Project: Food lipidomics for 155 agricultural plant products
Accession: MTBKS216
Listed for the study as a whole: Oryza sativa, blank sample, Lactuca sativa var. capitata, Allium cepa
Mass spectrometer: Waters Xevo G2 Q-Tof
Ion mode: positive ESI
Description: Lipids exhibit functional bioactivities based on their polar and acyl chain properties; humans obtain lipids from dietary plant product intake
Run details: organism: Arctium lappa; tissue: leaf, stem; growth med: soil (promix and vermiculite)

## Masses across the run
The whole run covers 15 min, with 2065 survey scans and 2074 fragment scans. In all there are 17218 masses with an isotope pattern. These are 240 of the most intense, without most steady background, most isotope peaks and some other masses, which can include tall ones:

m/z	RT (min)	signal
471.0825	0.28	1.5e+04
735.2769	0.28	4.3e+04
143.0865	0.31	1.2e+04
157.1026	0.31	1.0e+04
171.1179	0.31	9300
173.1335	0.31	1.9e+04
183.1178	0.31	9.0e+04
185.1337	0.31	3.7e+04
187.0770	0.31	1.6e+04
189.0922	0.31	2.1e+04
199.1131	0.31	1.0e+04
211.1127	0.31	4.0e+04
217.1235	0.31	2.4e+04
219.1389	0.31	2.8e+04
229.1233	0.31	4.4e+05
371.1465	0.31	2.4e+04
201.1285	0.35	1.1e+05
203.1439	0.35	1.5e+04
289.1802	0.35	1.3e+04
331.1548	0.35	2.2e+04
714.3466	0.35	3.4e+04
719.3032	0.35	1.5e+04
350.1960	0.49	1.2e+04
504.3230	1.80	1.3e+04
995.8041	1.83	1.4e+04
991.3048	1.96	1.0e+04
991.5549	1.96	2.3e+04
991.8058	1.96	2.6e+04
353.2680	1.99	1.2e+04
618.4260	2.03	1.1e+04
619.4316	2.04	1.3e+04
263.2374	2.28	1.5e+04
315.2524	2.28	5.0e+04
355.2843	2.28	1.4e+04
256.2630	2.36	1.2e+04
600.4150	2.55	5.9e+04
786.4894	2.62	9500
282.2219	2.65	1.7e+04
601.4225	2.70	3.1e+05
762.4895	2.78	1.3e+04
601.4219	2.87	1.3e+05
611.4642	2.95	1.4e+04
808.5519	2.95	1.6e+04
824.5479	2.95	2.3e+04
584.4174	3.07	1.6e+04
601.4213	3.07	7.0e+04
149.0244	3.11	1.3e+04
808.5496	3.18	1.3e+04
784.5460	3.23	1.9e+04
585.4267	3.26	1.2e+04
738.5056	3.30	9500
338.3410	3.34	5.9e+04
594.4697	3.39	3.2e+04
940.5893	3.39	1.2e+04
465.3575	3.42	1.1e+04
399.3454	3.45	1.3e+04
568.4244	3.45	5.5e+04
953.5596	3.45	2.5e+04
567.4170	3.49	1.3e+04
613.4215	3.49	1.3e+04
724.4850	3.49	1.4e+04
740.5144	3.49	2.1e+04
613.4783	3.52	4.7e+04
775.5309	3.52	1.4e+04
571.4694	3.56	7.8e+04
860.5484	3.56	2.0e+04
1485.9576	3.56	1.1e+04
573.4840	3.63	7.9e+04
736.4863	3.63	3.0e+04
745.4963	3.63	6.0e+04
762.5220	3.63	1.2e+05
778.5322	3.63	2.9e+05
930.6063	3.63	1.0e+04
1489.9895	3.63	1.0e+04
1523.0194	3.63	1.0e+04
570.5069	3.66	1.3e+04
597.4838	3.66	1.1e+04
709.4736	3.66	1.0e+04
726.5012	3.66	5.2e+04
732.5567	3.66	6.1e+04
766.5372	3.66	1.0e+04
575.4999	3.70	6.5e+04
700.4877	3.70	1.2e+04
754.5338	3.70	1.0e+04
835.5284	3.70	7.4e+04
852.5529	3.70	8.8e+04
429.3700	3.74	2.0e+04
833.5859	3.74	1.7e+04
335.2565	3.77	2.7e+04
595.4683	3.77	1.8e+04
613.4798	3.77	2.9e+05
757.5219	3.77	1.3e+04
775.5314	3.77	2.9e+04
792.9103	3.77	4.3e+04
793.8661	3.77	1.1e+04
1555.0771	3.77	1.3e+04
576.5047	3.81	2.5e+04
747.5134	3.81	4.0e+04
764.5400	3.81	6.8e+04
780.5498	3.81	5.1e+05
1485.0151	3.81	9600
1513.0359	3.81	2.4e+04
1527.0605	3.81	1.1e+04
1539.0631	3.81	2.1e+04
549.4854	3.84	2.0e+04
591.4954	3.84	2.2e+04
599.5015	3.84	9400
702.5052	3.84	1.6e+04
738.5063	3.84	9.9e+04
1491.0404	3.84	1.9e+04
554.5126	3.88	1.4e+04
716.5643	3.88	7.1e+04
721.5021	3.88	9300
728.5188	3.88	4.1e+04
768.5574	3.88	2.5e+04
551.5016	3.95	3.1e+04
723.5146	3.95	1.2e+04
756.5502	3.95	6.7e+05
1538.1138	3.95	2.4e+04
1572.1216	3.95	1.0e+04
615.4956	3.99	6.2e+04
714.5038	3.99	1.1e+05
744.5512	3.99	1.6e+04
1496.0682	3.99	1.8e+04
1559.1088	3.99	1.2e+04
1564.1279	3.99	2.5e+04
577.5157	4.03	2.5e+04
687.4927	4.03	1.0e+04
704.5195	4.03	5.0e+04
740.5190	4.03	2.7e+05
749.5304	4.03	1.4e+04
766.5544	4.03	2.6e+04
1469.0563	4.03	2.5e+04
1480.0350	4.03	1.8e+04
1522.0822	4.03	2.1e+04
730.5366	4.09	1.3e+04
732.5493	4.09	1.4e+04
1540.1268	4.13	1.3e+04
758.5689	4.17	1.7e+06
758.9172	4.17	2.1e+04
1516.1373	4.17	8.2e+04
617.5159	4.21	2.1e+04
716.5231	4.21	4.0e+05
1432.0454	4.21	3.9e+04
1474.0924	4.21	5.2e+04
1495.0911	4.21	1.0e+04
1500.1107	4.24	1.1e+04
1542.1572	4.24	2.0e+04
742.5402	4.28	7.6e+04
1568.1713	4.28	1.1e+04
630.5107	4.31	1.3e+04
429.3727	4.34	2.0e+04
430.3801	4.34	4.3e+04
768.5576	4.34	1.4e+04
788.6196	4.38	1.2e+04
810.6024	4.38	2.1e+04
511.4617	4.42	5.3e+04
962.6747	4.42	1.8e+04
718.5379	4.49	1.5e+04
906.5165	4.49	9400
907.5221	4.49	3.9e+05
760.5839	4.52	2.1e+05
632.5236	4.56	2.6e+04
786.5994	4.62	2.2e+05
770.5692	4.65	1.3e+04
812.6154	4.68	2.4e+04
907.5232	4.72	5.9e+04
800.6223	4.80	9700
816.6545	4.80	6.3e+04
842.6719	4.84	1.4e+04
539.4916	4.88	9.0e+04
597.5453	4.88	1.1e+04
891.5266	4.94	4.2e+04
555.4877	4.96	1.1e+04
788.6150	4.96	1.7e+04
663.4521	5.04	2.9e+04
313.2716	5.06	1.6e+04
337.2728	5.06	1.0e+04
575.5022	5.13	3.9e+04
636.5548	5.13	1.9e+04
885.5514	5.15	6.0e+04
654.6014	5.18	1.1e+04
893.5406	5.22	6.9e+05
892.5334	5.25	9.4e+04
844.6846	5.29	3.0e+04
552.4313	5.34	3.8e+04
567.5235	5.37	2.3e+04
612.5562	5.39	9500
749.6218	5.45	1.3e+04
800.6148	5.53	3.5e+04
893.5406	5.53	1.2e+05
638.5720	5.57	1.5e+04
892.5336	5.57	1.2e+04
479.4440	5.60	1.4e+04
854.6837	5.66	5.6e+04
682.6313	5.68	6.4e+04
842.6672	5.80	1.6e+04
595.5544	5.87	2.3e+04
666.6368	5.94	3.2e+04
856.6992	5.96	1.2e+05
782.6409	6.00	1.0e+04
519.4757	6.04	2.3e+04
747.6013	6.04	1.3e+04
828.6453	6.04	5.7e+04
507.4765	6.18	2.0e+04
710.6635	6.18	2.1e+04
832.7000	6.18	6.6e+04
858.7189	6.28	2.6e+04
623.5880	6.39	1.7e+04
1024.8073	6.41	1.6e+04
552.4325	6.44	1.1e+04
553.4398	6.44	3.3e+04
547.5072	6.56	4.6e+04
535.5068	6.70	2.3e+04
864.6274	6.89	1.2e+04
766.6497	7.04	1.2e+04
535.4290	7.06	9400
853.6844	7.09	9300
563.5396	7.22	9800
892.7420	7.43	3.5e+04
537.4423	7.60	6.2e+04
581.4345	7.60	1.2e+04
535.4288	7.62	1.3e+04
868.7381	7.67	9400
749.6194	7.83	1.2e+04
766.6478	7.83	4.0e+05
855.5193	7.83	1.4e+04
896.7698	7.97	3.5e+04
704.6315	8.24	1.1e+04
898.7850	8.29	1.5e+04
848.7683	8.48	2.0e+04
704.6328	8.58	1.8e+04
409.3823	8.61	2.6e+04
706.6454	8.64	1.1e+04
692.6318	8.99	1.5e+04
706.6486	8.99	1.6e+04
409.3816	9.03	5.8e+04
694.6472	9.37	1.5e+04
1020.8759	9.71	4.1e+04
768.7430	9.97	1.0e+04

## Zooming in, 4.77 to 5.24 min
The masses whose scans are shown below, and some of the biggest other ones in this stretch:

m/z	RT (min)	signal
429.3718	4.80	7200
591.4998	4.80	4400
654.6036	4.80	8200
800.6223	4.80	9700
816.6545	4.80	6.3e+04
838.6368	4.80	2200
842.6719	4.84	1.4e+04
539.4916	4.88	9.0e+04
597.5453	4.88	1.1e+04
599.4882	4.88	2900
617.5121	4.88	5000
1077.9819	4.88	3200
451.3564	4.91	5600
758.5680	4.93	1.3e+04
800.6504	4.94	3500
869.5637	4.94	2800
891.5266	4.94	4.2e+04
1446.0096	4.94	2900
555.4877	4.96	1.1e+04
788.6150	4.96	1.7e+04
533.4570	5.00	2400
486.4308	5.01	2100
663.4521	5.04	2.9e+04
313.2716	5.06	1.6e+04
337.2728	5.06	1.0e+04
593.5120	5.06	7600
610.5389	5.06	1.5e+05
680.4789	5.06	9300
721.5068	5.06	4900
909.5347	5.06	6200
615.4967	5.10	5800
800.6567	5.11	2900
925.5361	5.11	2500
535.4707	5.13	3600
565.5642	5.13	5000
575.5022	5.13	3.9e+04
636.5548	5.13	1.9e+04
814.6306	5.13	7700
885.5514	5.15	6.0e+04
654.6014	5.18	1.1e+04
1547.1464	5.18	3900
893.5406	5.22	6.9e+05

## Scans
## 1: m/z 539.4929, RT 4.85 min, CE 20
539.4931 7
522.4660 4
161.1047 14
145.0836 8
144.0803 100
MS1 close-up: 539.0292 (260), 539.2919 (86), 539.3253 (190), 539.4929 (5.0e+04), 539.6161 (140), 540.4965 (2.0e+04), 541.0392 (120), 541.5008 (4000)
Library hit: N-Cerotoyltryptamine; C36H62N2O; [M+H]+; C(CCCCCCC)CCCCCCCCCCCCCCCCCC(=O)NCCc1c[nH]c2ccccc12. Chain isomers are possible. Compound class: Indoles and derivatives.
Fragment ions:
539.4931: C36H63N2O+ precursor
522.4660: C36H60NO+ loss of NH3
144.0803: C10H10N+

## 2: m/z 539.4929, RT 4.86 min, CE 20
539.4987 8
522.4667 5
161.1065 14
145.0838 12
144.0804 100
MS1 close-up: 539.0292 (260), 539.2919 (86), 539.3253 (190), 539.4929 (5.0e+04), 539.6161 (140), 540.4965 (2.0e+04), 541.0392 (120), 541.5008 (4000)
Putatively N-Cerotoyltryptamine (C36H62N2O, [M+H]+): CCCCCCCCCCCCCCCCCCCCCCCCCC(=O)NCCc1c[nH]c2ccccc12 Chain, branch and double-bond positions are not determined. (Organoheterocyclic compounds > Indoles and derivatives).
Fragment ions:
539.4987: C36H63N2O+ precursor
522.4667: C36H60NO+ loss of NH3
161.1065: C10H13N2+
144.0804: C10H10N+

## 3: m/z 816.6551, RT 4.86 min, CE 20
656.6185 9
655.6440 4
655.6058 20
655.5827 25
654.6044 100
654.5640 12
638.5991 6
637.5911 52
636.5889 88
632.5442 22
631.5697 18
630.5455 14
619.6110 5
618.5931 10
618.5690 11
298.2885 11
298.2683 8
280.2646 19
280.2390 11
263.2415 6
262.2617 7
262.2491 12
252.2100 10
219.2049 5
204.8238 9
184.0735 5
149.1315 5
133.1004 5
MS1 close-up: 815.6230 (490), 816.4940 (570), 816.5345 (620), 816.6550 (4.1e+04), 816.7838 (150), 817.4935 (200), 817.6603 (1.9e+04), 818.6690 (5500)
C46H90NO10+; most likely C46H89NO10 as [M+H]+. No structure assigned.
Fragment ions:
656.6185: C40H82NO5+
655.5827: C40H79O6+
654.6044: C40H80NO5+
654.5640: C39H76NO6+
637.5911: C44H77O2+
636.5889: C40H78NO4+
632.5442: C36H74NO7+
618.5690: C36H76NO6+
280.2646: C18H34NO+
149.1315: C11H17+
133.1004: C10H13+

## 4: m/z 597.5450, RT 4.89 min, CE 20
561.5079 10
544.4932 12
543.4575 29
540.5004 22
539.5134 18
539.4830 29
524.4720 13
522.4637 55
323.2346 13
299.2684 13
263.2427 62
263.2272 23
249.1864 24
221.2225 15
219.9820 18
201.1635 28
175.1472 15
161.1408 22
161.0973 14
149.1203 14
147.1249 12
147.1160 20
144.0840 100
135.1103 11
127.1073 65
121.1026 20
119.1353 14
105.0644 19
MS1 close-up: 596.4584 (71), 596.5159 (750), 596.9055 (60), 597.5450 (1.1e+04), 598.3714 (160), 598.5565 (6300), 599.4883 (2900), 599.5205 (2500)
Fragments with one fitting formula: 161.1408 C6H17N4O+, 147.1249 C5H15N4O+. Formula: undetermined. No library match.

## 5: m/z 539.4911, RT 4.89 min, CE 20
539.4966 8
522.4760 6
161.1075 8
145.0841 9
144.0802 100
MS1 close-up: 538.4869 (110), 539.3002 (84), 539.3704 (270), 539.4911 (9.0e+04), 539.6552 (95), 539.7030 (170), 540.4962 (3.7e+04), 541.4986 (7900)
Neutral formula C36H62N2O ([M+H]+); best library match N-Cerotoyltryptamine, SMILES CCCCCCCCCCCCCCCCCCCCCCCCCC(=O)NCCc1c[nH]c2ccccc12. Branching and double-bond position are not determined by this spectrum.
Fragment ions:
539.4966: C36H63N2O+ precursor
161.1075: C10H13N2+
144.0802: C10H10N+

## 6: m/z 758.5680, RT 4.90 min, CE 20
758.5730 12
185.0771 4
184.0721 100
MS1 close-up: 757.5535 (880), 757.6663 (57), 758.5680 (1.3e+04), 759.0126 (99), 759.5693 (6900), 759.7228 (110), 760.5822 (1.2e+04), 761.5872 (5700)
phosphatidylcholine; PC 34:2; C42H80NO8P; [M+H]+.
Fragment ions:
758.5730: C42H81NO8P+ precursor
184.0721: C5H15NO4P+

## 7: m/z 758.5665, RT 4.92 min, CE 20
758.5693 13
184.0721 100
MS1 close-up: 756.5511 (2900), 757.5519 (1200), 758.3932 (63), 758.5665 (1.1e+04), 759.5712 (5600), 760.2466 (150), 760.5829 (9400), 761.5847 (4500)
C42H81NO8P+; most likely C42H80NO8P as [M+H]+. No structure assigned. Class: Glycerophospholipids.
Fragment ions:
758.5693: C42H81NO8P+ precursor
184.0721: C5H15NO4P+

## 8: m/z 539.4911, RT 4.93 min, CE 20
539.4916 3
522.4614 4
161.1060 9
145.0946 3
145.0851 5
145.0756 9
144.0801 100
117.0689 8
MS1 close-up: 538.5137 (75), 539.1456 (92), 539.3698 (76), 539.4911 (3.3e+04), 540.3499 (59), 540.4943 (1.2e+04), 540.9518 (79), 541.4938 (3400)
[M+H]+ of N-Cerotoyltryptamine (C36H62N2O); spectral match. CCCCCCCCCCCCCCCCCCCCCCCCCC(=O)NCCc1c[nH]c2ccccc12 Branching and double-bond position are not determined by this spectrum. Compound class: Indoles and derivatives.
Fragment ions:
539.4916: C36H63N2O+ precursor
144.0801: C10H10N+
117.0689: C9H9+

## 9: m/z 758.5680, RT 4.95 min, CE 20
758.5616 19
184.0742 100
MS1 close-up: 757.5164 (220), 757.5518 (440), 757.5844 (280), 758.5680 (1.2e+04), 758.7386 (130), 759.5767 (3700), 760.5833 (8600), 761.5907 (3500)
Level 3: PC 34:2 | C42H80NO8P | [M+H]+.
Fragment ions:
758.5616: C42H81NO8P+ precursor
184.0742: C5H15NO4P+

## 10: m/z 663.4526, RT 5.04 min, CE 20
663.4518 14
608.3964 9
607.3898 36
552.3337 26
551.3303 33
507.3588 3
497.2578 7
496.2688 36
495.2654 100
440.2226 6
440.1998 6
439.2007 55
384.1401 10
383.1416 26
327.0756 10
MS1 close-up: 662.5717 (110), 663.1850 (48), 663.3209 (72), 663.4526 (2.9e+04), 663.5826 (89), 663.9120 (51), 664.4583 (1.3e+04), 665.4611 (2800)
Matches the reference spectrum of Tris(2,4-di-tert-butylphenyl)phosphate. Formula C42H63O4P, ion [M+H]+, structure c1cc(C(C)(C)C)cc(C(C)(C)C)c1OP(=O)(Oc1ccc(C(C)(C)C)cc1C(C)(C)C)Oc1ccc(C(C)(C)C)cc1C(C)(C)C. A positional isomer or stereoisomer could give the same spectrum. Belongs to Organic phosphoric acids and derivatives.
Fragment ions:
663.4518: C42H64O4P+ precursor
607.3898: C38H56O4P+ loss of C4H8
552.3337: C34H49O4P+•
551.3303: C34H48O4P+
495.2654: C30H40O4P+
439.2007: C26H32O4P+
383.1416: C22H24O4P+

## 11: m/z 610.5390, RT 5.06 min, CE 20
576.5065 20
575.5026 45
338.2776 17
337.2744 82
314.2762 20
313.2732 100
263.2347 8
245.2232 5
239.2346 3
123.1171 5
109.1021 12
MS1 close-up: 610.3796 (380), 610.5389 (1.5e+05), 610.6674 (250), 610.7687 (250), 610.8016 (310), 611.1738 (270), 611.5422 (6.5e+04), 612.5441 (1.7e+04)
Lipid: DG 16:0_18:2 (C37H68O5, [M+NH4]+).
Fragment ions:
575.5026: C37H67O4+ loss of H2O + NH3
337.2744: C21H37O3+
313.2732: C19H37O3+
123.1171: C9H15+
109.1021: C8H13+

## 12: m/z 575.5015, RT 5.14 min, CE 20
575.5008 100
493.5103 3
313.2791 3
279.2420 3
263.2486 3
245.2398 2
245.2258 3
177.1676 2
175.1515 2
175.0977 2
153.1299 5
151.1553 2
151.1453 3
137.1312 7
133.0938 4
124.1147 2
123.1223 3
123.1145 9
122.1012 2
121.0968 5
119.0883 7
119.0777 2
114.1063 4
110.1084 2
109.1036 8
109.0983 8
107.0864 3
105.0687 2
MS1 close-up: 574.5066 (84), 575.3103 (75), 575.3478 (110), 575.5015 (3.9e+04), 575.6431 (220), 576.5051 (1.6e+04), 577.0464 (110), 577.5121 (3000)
Tentative composition C37H67O4+.

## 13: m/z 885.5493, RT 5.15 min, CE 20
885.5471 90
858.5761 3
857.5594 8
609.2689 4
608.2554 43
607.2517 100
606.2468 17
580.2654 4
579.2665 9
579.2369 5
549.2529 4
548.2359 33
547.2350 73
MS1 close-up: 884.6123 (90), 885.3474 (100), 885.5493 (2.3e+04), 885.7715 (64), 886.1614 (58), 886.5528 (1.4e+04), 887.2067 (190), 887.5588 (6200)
C55H73N4O6+; most likely C55H72N4O6 as [M+H]+. No structure assigned. Class: Tetrapyrroles and derivatives.
Fragment ions:
885.5471: C55H73N4O6+ precursor
857.5594: C54H73N4O5+ loss of CO
609.2689: C35H37N4O6+
607.2517: C35H35N4O6+
606.2468: C35H34N4O6+•
580.2654: C36H38NO6+
549.2529: C33H33N4O4+
547.2350: C33H31N4O4+

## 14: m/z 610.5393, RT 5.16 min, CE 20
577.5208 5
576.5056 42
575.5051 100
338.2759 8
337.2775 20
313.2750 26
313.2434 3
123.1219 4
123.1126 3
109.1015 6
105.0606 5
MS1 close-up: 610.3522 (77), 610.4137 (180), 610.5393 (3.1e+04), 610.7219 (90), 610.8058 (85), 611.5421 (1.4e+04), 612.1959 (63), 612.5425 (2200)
C37H72NO5+; most likely C37H68O5 as [M+NH4]+. No structure assigned. Class: Glycerolipids. This scan alone may not settle the call.
Fragment ions:
575.5051: C37H67O4+ loss of H2O + NH3
313.2750: C19H37O3+
109.1015: C8H13+

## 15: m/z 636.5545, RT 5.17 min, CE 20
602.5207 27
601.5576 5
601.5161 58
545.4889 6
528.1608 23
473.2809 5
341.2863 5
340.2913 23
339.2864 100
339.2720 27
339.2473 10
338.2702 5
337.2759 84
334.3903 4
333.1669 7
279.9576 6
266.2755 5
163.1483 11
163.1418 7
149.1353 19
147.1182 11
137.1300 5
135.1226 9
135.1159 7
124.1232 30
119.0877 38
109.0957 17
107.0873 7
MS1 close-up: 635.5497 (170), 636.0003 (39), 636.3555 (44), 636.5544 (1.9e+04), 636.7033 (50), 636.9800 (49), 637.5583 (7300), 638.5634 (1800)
The ion is C39H74NO5+. This scan alone may not settle the call.

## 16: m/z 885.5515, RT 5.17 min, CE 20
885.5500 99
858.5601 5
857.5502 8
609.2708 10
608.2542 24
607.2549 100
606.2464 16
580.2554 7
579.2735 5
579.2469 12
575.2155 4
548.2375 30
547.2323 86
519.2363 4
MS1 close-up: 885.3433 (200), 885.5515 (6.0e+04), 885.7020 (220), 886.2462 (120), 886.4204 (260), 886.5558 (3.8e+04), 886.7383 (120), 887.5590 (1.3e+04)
C55H73N4O6+; most likely C55H72N4O6 as [M+H]+. No structure assigned. Class: Tetrapyrroles and derivatives.
Fragment ions:
885.5500: C55H73N4O6+ precursor
609.2708: C35H37N4O6+
607.2549: C35H35N4O6+
606.2464: C35H34N4O6+•
579.2735: C37H39O6+
579.2469: C35H35N2O6+
547.2323: C33H31N4O4+

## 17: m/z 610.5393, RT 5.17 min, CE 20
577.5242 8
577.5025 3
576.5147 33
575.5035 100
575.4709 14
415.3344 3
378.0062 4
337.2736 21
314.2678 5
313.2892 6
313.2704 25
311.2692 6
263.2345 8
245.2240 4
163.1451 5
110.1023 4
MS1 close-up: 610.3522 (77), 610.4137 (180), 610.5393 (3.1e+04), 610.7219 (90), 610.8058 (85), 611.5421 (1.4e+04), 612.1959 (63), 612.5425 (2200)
C37H72NO5+; most likely C37H68O5 as [M+NH4]+. No structure assigned. Class: Glycerolipids.
Fragment ions:
576.5147: C37H68O4+•
575.5035: C37H67O4+ loss of H2O + NH3
337.2736: C21H37O3+
314.2678: C18H36NO3+
313.2892: C23H37+

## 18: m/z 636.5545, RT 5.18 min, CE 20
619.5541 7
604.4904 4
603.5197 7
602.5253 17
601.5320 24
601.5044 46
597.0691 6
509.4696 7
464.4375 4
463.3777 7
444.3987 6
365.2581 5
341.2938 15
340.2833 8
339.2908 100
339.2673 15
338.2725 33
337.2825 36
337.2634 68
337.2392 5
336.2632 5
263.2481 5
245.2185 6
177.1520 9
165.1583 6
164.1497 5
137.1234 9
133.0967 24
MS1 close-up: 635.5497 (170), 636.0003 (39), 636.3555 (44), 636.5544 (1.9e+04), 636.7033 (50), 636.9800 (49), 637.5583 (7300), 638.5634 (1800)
The ion is C39H74NO5+.

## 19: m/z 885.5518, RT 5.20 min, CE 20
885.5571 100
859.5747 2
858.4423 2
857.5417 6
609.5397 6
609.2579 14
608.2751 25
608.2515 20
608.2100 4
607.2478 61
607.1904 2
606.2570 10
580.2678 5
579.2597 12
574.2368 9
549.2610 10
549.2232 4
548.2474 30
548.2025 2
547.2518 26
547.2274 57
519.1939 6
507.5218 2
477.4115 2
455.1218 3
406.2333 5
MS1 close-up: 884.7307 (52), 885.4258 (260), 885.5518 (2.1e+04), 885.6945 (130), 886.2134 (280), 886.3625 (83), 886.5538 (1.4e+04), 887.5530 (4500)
Tentative composition C55H73N4O6+.

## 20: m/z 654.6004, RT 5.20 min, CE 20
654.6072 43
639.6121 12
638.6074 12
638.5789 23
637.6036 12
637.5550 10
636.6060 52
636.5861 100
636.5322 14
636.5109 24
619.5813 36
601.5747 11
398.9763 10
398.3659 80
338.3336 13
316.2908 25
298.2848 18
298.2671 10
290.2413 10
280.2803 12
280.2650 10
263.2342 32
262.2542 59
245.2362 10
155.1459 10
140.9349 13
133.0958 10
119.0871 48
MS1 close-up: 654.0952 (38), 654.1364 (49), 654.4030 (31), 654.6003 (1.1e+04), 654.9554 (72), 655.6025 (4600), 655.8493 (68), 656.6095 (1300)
The ion is C40H80NO5+. This scan alone may not settle the call.

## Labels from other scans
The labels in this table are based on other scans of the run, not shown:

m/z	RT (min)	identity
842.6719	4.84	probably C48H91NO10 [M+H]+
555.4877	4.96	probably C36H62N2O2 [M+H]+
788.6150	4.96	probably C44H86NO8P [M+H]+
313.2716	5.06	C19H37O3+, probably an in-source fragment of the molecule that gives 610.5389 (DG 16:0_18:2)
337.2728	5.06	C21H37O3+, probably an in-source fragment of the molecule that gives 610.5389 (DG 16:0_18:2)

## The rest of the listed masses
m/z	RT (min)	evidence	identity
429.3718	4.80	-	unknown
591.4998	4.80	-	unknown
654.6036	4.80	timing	probably an in-source fragment of the molecule that gives 816.6545 (C46H89NO10)
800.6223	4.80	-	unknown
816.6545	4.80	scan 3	probably C46H89NO10 [M+H]+
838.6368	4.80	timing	probably [M+Na]+ of the molecule that gives 816.6545 (C46H89NO10)
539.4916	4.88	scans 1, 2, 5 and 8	putatively N-Cerotoyltryptamine or an isomer, C36H62N2O [M+H]+
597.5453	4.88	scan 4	unknown
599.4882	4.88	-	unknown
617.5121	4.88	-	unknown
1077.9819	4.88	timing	probably [2M+H]+ of the molecule that gives 539.4916 (putatively N-Cerotoyltryptamine or an isomer)
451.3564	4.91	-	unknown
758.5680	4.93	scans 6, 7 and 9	PC 34:2, C42H80NO8P [M+H]+
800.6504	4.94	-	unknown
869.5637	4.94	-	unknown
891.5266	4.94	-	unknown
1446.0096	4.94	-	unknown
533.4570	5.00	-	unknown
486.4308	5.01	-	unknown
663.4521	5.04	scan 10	putatively Tris(2,4-di-tert-butylphenyl)phosphate, C42H63O4P [M+H]+, usually a lab contaminant
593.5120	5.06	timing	probably [M+H]+ of the molecule that gives 610.5389 (DG 16:0_18:2)
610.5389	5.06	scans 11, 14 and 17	DG 16:0_18:2, C37H68O5 [M+NH4]+
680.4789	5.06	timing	probably [M+NH4]+ of the molecule that gives 663.4521 (putatively Tris(2,4-di-tert-butylphenyl)phosphate), usually a lab contaminant
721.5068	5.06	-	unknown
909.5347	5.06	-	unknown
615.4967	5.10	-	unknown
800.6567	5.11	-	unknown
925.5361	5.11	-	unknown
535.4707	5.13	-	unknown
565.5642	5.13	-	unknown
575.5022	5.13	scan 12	tentatively C37H67O4+
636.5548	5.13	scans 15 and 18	probably C39H74NO5+
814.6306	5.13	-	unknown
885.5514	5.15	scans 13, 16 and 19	probably C55H72N4O6 [M+H]+
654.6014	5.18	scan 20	probably C40H80NO5+
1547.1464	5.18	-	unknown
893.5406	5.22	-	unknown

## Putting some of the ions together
- At 4.80 min, 3 masses probably come from one molecule, C46H89NO10: 816.6545 [M+H]+, 838.6368 [M+Na]+ and 654.6036 fragment.
- At 4.88 min, 2 masses probably come from one molecule, putatively N-Cerotoyltryptamine or an isomer (C36H62N2O): 539.4916 [M+H]+ and 1077.9819 [2M+H]+.
- At 5.04 min, 2 masses probably come from one molecule, putatively Tris(2,4-di-tert-butylphenyl)phosphate (C42H63O4P), usually a lab contaminant: 663.4521 [M+H]+ and 680.4789 [M+NH4]+.
- At 5.06 min, 4 masses probably come from one molecule, DG 16:0_18:2 (C37H68O5): 610.5389 [M+NH4]+, 593.5120 [M+H]+, 313.2716 fragment and 337.2728 fragment.